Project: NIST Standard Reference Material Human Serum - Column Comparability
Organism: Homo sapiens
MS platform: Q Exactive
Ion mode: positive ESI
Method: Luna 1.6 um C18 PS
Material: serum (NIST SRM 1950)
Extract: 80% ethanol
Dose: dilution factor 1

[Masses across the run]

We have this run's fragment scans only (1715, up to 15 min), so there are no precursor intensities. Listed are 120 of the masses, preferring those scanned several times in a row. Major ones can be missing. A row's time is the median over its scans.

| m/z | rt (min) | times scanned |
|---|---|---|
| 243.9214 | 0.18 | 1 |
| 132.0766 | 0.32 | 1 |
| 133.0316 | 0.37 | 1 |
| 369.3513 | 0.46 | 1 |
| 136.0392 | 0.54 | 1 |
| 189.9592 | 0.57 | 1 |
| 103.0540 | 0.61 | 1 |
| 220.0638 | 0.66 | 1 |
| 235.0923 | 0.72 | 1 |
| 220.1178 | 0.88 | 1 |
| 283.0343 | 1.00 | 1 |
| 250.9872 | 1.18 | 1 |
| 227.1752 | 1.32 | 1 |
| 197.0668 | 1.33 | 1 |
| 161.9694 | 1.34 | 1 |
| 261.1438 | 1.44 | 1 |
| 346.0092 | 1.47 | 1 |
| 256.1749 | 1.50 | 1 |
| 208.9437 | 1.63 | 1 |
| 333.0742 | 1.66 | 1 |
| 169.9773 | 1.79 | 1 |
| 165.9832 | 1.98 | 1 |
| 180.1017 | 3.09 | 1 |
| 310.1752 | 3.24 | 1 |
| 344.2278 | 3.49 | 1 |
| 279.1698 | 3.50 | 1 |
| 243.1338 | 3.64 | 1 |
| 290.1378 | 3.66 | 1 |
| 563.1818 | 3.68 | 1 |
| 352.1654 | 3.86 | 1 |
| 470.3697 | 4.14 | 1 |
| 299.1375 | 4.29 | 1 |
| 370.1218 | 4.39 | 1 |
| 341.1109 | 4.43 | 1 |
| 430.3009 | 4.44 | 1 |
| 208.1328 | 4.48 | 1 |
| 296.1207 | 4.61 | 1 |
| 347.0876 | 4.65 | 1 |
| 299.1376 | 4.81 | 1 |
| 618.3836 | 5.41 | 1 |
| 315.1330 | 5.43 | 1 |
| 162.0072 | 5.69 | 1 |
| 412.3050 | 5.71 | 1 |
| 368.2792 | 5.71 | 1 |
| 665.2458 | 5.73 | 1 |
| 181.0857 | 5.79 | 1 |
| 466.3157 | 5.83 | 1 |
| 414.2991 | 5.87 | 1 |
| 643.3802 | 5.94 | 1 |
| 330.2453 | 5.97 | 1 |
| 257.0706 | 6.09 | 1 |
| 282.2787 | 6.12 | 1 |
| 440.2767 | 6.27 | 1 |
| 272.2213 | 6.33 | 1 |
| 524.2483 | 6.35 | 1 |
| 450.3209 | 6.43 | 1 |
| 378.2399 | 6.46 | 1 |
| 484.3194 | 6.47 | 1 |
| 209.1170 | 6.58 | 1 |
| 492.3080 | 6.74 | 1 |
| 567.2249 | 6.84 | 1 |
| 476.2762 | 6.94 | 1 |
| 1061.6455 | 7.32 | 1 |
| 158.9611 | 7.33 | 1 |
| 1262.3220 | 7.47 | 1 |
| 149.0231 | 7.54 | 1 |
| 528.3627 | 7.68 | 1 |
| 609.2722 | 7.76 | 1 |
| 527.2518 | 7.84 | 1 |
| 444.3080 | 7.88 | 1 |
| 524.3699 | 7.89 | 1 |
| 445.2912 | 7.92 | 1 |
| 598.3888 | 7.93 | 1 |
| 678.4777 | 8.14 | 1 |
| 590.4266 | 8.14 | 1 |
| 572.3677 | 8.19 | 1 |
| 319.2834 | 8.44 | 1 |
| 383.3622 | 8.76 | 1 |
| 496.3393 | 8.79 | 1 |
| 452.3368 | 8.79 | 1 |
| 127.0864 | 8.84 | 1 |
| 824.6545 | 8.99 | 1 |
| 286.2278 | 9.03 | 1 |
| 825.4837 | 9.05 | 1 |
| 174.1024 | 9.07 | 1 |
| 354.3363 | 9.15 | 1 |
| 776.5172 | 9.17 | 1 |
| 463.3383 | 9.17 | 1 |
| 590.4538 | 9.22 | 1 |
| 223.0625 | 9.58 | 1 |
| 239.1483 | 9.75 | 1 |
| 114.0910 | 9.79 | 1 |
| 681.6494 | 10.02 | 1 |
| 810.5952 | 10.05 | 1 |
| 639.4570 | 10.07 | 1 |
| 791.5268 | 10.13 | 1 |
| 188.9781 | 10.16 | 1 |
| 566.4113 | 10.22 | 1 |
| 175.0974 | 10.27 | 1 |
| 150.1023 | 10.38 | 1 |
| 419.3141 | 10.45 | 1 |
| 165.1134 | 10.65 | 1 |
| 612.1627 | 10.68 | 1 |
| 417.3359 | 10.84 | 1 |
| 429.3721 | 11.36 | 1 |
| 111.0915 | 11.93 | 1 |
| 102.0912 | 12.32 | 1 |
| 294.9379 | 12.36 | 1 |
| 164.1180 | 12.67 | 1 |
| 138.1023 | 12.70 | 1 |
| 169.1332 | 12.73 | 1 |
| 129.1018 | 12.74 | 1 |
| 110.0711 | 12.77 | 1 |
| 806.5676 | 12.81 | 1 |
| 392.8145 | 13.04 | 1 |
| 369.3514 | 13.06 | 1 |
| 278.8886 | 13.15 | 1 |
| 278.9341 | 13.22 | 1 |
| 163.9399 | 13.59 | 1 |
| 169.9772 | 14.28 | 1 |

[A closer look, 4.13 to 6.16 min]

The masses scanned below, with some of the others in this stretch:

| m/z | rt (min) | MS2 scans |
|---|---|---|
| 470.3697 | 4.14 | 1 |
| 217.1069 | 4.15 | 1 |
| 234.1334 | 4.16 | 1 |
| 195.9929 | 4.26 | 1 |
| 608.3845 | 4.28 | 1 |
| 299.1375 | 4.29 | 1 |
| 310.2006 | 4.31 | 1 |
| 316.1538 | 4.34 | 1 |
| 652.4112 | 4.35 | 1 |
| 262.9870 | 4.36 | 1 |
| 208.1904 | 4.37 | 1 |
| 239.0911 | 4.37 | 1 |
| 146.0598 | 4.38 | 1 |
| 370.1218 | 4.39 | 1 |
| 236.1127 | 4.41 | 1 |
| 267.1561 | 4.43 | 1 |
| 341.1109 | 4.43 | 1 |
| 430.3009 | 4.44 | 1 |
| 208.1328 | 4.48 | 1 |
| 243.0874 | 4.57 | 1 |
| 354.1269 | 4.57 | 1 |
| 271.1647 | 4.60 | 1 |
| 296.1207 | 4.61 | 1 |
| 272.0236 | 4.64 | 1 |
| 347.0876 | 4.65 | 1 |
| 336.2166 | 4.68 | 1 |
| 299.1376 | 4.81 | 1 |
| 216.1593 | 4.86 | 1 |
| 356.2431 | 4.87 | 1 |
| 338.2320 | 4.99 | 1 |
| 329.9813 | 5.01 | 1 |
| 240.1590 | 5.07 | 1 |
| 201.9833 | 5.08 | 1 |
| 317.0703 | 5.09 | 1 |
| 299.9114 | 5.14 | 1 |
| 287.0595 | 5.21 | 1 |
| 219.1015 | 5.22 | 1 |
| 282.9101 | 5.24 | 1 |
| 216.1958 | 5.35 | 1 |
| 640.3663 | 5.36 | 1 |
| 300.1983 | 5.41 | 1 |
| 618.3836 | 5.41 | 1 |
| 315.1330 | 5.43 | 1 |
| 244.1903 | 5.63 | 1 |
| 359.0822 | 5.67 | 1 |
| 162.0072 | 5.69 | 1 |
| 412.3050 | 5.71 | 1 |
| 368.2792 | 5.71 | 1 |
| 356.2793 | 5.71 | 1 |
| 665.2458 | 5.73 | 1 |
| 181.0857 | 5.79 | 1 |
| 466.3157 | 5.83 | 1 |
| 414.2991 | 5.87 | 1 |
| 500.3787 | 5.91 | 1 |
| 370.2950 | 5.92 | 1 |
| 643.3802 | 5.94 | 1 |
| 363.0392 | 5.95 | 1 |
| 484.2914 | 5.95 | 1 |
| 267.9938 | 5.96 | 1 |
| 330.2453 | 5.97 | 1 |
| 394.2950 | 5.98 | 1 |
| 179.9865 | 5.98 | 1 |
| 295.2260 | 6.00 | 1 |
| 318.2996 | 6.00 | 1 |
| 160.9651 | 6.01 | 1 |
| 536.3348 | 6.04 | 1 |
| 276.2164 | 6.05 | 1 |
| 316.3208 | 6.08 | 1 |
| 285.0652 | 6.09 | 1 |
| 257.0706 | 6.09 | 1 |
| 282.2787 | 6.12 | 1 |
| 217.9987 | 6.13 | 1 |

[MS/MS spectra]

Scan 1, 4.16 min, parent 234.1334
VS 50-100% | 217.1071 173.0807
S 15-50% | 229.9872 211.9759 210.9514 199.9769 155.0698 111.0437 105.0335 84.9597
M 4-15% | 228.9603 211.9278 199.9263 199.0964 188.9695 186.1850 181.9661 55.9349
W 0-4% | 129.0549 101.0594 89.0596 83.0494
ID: Ion formula probably C10H20NO5+. This ion alone may not settle the call. (p = 0.69).
Fragment ions: 217.1071 C10H17O5+ loss of NH3; 199.0964 C10H15O4+ loss of H2O + NH3; 173.0807 C8H13O4+ loss of C2H7NO; 155.0698 C8H11O3+; 111.0437 C6H7O2+; 105.0335 C7H5O+

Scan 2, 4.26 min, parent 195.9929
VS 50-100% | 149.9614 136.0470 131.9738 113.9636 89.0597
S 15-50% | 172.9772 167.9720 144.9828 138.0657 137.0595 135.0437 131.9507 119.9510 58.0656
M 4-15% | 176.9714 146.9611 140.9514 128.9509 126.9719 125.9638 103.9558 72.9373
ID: Likely inorganic or metal-containing ion. (p = 0.80)

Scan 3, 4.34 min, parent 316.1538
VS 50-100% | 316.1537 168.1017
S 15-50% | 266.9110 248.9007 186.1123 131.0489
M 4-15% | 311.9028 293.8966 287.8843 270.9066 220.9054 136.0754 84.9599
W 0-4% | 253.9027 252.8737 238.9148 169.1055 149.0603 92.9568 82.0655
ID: Formula candidates: C18H22NO4+ 0.74. Under C18H22NO4+: assigned ions: 186.1123 C9H16NO3+, 168.1017 C9H14NO2+, 136.0754 C8H10NO+, 131.0489 C9H7O+. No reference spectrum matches.

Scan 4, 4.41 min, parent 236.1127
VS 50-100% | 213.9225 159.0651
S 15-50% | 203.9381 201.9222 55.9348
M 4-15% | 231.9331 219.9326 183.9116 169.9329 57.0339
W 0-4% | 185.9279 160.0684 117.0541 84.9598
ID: Ion formula C9H18NO6+; adduct and structure open. Much of the strong signal is not assigned to this ion.

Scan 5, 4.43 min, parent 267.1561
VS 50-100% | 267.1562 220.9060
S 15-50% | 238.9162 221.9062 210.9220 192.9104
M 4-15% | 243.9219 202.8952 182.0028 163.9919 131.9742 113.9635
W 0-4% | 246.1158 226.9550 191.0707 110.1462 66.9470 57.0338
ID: Likely inorganic or metal-containing ion. (p = 0.80)

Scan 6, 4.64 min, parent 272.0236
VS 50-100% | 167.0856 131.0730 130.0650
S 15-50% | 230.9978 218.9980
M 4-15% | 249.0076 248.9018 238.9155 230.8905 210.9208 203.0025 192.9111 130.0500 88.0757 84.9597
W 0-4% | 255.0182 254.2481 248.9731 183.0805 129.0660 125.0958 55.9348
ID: Small ions: 130.0650 C9H8N+, 130.0500 C5H8NO3+. Possible markers: 130.0650 (indole methylene). No confident formula. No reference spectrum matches.

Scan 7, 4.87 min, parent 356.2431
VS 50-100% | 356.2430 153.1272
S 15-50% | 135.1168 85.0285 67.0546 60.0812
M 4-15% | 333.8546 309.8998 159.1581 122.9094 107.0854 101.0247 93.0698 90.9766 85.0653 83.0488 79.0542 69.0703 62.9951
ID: Ion C19H34NO5+, likely [M+H]+ of C19H33NO5; structure open. (p = 0.79).
Fragment ions: 356.2430 C19H34NO5+ precursor; 153.1272 C10H17O+; 135.1168 C10H15+; 107.0854 C8H11+; 93.0698 C7H9+; 85.0653 C5H9O+; 85.0285 C4H5O2+; 83.0488 C5H7O+; 79.0542 C6H7+; 69.0703 C5H9+; 67.0546 C5H7+; 60.0812 C3H10N+

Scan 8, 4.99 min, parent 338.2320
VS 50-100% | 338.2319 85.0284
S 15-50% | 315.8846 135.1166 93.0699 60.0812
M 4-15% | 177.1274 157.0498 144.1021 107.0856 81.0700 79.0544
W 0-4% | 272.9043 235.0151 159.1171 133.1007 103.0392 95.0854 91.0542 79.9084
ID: Tentatively the lipid CAR 12:3 (C19H31NO4, [M+H]+). (p = 0.55).
Fragment ions: 338.2319 C19H32NO4+ precursor; 177.1274 C12H17O+ loss of C7H15NO3; 157.0498 C7H9O4+ loss of C12H23N; 144.1021 C7H14NO2+ loss of C12H18O2; 135.1166 C10H15+; 107.0856 C8H11+; 93.0699 C7H9+; 85.0284 C4H5O2+; 81.0700 C6H9+; 79.0544 C6H7+; 60.0812 C3H10N+

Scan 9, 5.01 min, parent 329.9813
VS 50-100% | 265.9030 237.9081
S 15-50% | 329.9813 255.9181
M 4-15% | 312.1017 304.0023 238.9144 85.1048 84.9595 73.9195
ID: Likely inorganic or metal-containing ion. (p = 0.65)

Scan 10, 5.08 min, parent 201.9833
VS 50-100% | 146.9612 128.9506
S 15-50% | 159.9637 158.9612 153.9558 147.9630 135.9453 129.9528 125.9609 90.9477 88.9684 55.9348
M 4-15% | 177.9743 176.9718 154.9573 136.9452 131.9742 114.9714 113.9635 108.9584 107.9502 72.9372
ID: Likely inorganic or metal-containing ion. (p = 0.80)

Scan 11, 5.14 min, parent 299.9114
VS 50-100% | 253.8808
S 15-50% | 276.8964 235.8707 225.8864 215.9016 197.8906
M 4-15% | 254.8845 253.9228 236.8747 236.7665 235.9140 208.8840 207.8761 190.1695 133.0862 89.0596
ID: Likely inorganic or metal-containing ion. (p = 0.80)

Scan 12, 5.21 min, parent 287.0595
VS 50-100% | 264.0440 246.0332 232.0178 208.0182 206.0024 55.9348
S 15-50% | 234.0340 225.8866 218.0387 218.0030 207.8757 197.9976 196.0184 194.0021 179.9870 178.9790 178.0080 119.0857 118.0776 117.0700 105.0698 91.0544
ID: Reads as iron adduct ion (FeC14H17NO2+). (p = 0.83)

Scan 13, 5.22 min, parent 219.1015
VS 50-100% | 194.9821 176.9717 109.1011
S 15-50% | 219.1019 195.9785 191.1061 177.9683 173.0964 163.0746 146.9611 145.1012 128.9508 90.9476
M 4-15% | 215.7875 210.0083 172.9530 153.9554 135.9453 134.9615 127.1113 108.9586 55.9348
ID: Ion formula probably C13H15O3+. Much of the strong signal is not assigned to this ion.

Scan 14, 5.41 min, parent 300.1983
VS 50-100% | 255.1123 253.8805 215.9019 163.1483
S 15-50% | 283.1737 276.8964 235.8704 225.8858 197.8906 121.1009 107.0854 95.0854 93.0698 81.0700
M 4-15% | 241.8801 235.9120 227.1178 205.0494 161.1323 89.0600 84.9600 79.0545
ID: Ion formula C16H30NO2S+; adduct and structure open. This scan alone may not settle the call. Much of the strong signal is not assigned to this ion.

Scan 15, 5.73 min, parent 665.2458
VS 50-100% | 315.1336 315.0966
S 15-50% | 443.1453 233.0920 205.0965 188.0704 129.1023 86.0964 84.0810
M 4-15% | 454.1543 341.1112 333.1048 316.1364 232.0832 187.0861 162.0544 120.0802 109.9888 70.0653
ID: Small ions: 129.1023 C6H13N2O+, 120.0802 C8H10N+, 86.0964 C5H12N+, 84.0810 C5H10N+, 70.0653 C4H8N+. Possible markers: 86.0964 (leucine or isoleucine immonium), 84.0810 (lysine or pipecolate immonium). No confident formula. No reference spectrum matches.

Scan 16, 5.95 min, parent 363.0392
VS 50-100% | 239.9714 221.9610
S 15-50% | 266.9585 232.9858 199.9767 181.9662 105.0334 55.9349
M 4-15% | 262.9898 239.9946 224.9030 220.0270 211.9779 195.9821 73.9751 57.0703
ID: Likely inorganic or metal-containing ion. (p = 0.80)

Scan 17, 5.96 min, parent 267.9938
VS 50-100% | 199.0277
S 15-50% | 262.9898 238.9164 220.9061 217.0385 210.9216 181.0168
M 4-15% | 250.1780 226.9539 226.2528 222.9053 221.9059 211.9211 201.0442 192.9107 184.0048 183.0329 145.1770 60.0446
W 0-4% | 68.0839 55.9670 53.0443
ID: Likely metal adduct ion. (p = 0.72)

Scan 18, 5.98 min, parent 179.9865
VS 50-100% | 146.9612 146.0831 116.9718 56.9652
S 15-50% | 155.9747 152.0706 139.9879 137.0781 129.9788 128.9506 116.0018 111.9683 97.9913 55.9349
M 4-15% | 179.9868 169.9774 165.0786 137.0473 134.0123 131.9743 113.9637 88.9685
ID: Likely inorganic or metal-containing ion. (p = 0.80)

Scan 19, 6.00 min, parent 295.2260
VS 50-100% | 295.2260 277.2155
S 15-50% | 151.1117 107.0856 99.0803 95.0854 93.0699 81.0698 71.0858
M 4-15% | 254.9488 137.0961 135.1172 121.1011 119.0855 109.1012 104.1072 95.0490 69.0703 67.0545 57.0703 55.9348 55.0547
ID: Ion C18H31O3+, likely [M+H]+ of C18H30O3; structure open. (p = 0.88).
Fragment ions: 295.2260 C18H31O3+ precursor; 277.2155 C18H29O2+ loss of H2O; 151.1117 C10H15O+ loss of C8H16O2; 137.0961 C9H13O+ loss of C9H18O2; 135.1172 C10H15+ loss of C8H16O3; 121.1011 C9H13+ loss of C9H18O3; 119.0855 C9H11+ loss of C9H20O3; 109.1012 C8H13+ loss of C10H18O3; 107.0856 C8H11+ loss of C10H20O3; 99.0803 C6H11O+ loss of C12H20O2; 95.0854 C7H11+; 95.0490 C6H7O+; 93.0699 C7H9+; 81.0698 C6H9+; 71.0858 C5H11+; 69.0703 C5H9+; 67.0545 C5H7+; 57.0703 C4H9+; 55.0547 C4H7+

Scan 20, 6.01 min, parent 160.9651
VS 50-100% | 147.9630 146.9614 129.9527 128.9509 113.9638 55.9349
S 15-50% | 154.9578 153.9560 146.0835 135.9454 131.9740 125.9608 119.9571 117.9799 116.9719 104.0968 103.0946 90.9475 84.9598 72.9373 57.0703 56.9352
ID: Likely inorganic or metal-containing ion. (p = 0.80)

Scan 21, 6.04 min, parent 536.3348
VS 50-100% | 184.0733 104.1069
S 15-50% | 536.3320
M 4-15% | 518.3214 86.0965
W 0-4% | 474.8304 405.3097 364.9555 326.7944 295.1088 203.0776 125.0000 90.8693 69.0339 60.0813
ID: Tentatively the lipid LPC 18:2;O (C26H50NO8P, [M+H]+). (p = 0.95).
Fragment ions: 536.3320 C26H51NO8P+ precursor; 518.3214 C26H49NO7P+ loss of H2O; 184.0733 C5H15NO4P+; 104.1069 C5H14NO+; 86.0965 C5H12N+

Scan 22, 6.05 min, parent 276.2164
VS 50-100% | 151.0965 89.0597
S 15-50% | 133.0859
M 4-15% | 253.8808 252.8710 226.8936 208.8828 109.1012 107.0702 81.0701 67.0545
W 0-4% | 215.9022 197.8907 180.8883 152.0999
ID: Ion formula probably C14H30NO4+. (p = 0.83).
Fragment ions: 151.0965 C6H15O4+ loss of C8H15N; 109.1012 C8H13+; 107.0702 C4H11O3+ loss of C10H19NO; 81.0701 C6H9+; 67.0545 C5H7+
Possible structures for C14H26O4 [M+NH4]+ (probability): 2-[2-(2-octa-2,7-dienoxyethoxy)ethoxy]ethanol, C=CCCCC=CCOCCOCCOCCO (17%); something else (83%)

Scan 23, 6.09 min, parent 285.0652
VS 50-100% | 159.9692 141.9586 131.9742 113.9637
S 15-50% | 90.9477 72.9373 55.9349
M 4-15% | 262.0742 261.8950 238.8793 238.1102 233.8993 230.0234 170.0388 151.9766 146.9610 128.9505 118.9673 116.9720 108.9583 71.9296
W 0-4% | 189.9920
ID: Reads as iron adduct ion (FeC8H22N2O3Cl+). (p = 0.90)

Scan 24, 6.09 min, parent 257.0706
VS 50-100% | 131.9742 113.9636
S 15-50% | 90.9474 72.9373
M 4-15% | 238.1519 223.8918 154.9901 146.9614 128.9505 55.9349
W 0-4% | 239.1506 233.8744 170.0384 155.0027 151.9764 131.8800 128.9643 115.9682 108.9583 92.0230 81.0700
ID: Reads as iron adduct ion (FeC10H19NO3+). (p = 0.74)

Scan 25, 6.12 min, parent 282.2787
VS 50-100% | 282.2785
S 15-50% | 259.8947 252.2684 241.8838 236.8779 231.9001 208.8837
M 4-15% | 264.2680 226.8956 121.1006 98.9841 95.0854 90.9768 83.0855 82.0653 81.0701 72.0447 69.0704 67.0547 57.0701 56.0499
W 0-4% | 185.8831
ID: Ion formula C18H36NO+; adduct and structure open. Much of the strong signal is not assigned to this ion.

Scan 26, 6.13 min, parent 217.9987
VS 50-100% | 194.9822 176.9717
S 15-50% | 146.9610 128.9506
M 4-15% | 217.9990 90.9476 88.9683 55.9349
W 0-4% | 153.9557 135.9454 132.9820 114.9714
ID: Likely inorganic or metal-containing ion. (p = 0.80)

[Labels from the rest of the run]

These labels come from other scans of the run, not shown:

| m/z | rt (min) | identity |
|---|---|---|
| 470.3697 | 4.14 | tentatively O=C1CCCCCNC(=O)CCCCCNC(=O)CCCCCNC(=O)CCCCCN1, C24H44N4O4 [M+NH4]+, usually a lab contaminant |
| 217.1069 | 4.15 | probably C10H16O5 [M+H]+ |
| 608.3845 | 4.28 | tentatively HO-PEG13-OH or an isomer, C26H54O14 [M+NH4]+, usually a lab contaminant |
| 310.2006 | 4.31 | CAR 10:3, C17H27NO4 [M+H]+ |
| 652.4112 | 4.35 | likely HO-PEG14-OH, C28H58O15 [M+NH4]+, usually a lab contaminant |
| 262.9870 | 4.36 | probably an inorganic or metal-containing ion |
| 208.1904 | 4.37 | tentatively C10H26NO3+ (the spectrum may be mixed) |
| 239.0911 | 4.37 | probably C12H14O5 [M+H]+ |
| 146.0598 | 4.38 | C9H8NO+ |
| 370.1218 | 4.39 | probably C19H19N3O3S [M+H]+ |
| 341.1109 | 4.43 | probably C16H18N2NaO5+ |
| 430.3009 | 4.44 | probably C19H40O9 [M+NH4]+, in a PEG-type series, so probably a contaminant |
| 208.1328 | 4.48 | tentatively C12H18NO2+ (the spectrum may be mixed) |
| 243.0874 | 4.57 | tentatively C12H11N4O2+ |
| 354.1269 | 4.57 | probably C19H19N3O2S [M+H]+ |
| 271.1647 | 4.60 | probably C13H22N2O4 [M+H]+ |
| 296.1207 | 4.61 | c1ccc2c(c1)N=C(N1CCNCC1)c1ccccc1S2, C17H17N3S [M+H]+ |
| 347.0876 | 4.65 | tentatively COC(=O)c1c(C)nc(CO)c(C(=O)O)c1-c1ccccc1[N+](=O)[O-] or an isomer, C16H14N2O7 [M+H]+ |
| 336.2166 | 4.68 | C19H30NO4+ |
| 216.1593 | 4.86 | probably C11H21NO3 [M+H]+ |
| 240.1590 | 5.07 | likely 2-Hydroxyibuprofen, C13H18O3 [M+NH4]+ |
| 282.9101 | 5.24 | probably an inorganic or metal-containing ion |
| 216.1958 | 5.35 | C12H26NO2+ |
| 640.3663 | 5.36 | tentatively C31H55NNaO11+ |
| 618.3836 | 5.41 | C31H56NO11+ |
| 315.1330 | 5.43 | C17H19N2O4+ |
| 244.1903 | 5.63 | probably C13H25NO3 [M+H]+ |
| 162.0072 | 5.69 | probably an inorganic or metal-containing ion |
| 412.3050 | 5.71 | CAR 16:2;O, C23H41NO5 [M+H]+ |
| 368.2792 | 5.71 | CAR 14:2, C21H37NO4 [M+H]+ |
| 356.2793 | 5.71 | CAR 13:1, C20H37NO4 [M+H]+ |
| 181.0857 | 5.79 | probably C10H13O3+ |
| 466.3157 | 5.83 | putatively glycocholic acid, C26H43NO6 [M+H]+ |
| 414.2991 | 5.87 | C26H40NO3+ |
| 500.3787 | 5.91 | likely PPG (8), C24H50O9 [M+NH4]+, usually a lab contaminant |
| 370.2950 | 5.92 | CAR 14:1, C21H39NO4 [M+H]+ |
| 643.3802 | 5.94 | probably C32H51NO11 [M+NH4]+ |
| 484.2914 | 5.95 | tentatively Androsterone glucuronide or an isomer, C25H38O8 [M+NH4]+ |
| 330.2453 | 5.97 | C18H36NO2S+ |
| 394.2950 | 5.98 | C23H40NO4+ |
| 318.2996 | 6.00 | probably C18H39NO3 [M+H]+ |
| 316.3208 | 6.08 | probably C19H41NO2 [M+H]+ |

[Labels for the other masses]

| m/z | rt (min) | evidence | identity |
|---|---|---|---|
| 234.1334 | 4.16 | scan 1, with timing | probably [M+NH4]+ of the molecule that gives 217.1069 (C10H16O5) |
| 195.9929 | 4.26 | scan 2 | probably an inorganic or metal-containing ion |
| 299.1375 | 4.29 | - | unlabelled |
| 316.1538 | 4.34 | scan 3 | unlabelled |
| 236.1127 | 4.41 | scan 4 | probably C9H18NO6+ (the spectrum may be mixed) |
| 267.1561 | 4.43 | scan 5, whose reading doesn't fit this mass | unlabelled |
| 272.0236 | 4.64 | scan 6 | unlabelled |
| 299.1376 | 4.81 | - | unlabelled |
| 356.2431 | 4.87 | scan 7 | probably C19H33NO5 [M+H]+ |
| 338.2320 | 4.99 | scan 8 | tentatively CAR 12:3, C19H31NO4 [M+H]+ |
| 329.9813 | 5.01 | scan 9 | probably an inorganic or metal-containing ion |
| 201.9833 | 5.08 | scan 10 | probably an inorganic or metal-containing ion |
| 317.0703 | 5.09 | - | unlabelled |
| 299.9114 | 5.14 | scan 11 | probably an inorganic or metal-containing ion |
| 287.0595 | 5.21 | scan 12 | probably an iron adduct ion |
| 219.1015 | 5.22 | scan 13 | tentatively C13H15O3+ (the spectrum may be mixed) |
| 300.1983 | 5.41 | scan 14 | probably C16H30NO2S+ (the spectrum may be mixed) |
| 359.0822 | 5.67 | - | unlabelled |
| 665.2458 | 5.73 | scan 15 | unlabelled |
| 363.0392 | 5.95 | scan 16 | probably an inorganic or metal-containing ion |
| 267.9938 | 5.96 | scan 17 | probably a metal adduct ion |
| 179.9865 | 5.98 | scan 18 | probably an inorganic or metal-containing ion |
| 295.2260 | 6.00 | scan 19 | probably C18H30O3 [M+H]+ |
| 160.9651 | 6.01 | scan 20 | probably an inorganic or metal-containing ion |
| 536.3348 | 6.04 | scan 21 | tentatively LPC 18:2;O, C26H50NO8P [M+H]+ |
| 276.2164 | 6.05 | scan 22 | tentatively C14H30NO4+ |
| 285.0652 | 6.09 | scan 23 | probably an iron adduct ion |
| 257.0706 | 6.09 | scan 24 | probably an iron adduct ion |
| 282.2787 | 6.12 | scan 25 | probably C18H36NO+ (the spectrum may be mixed) |
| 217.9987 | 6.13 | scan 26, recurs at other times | probably an inorganic or metal-containing ion (perhaps background, or a peak's tail) |

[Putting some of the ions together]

- At 4.15 min, 2 masses probably come from one molecule, C10H16O5: 217.1069 [M+H]+ and 234.1334 [M+NH4]+.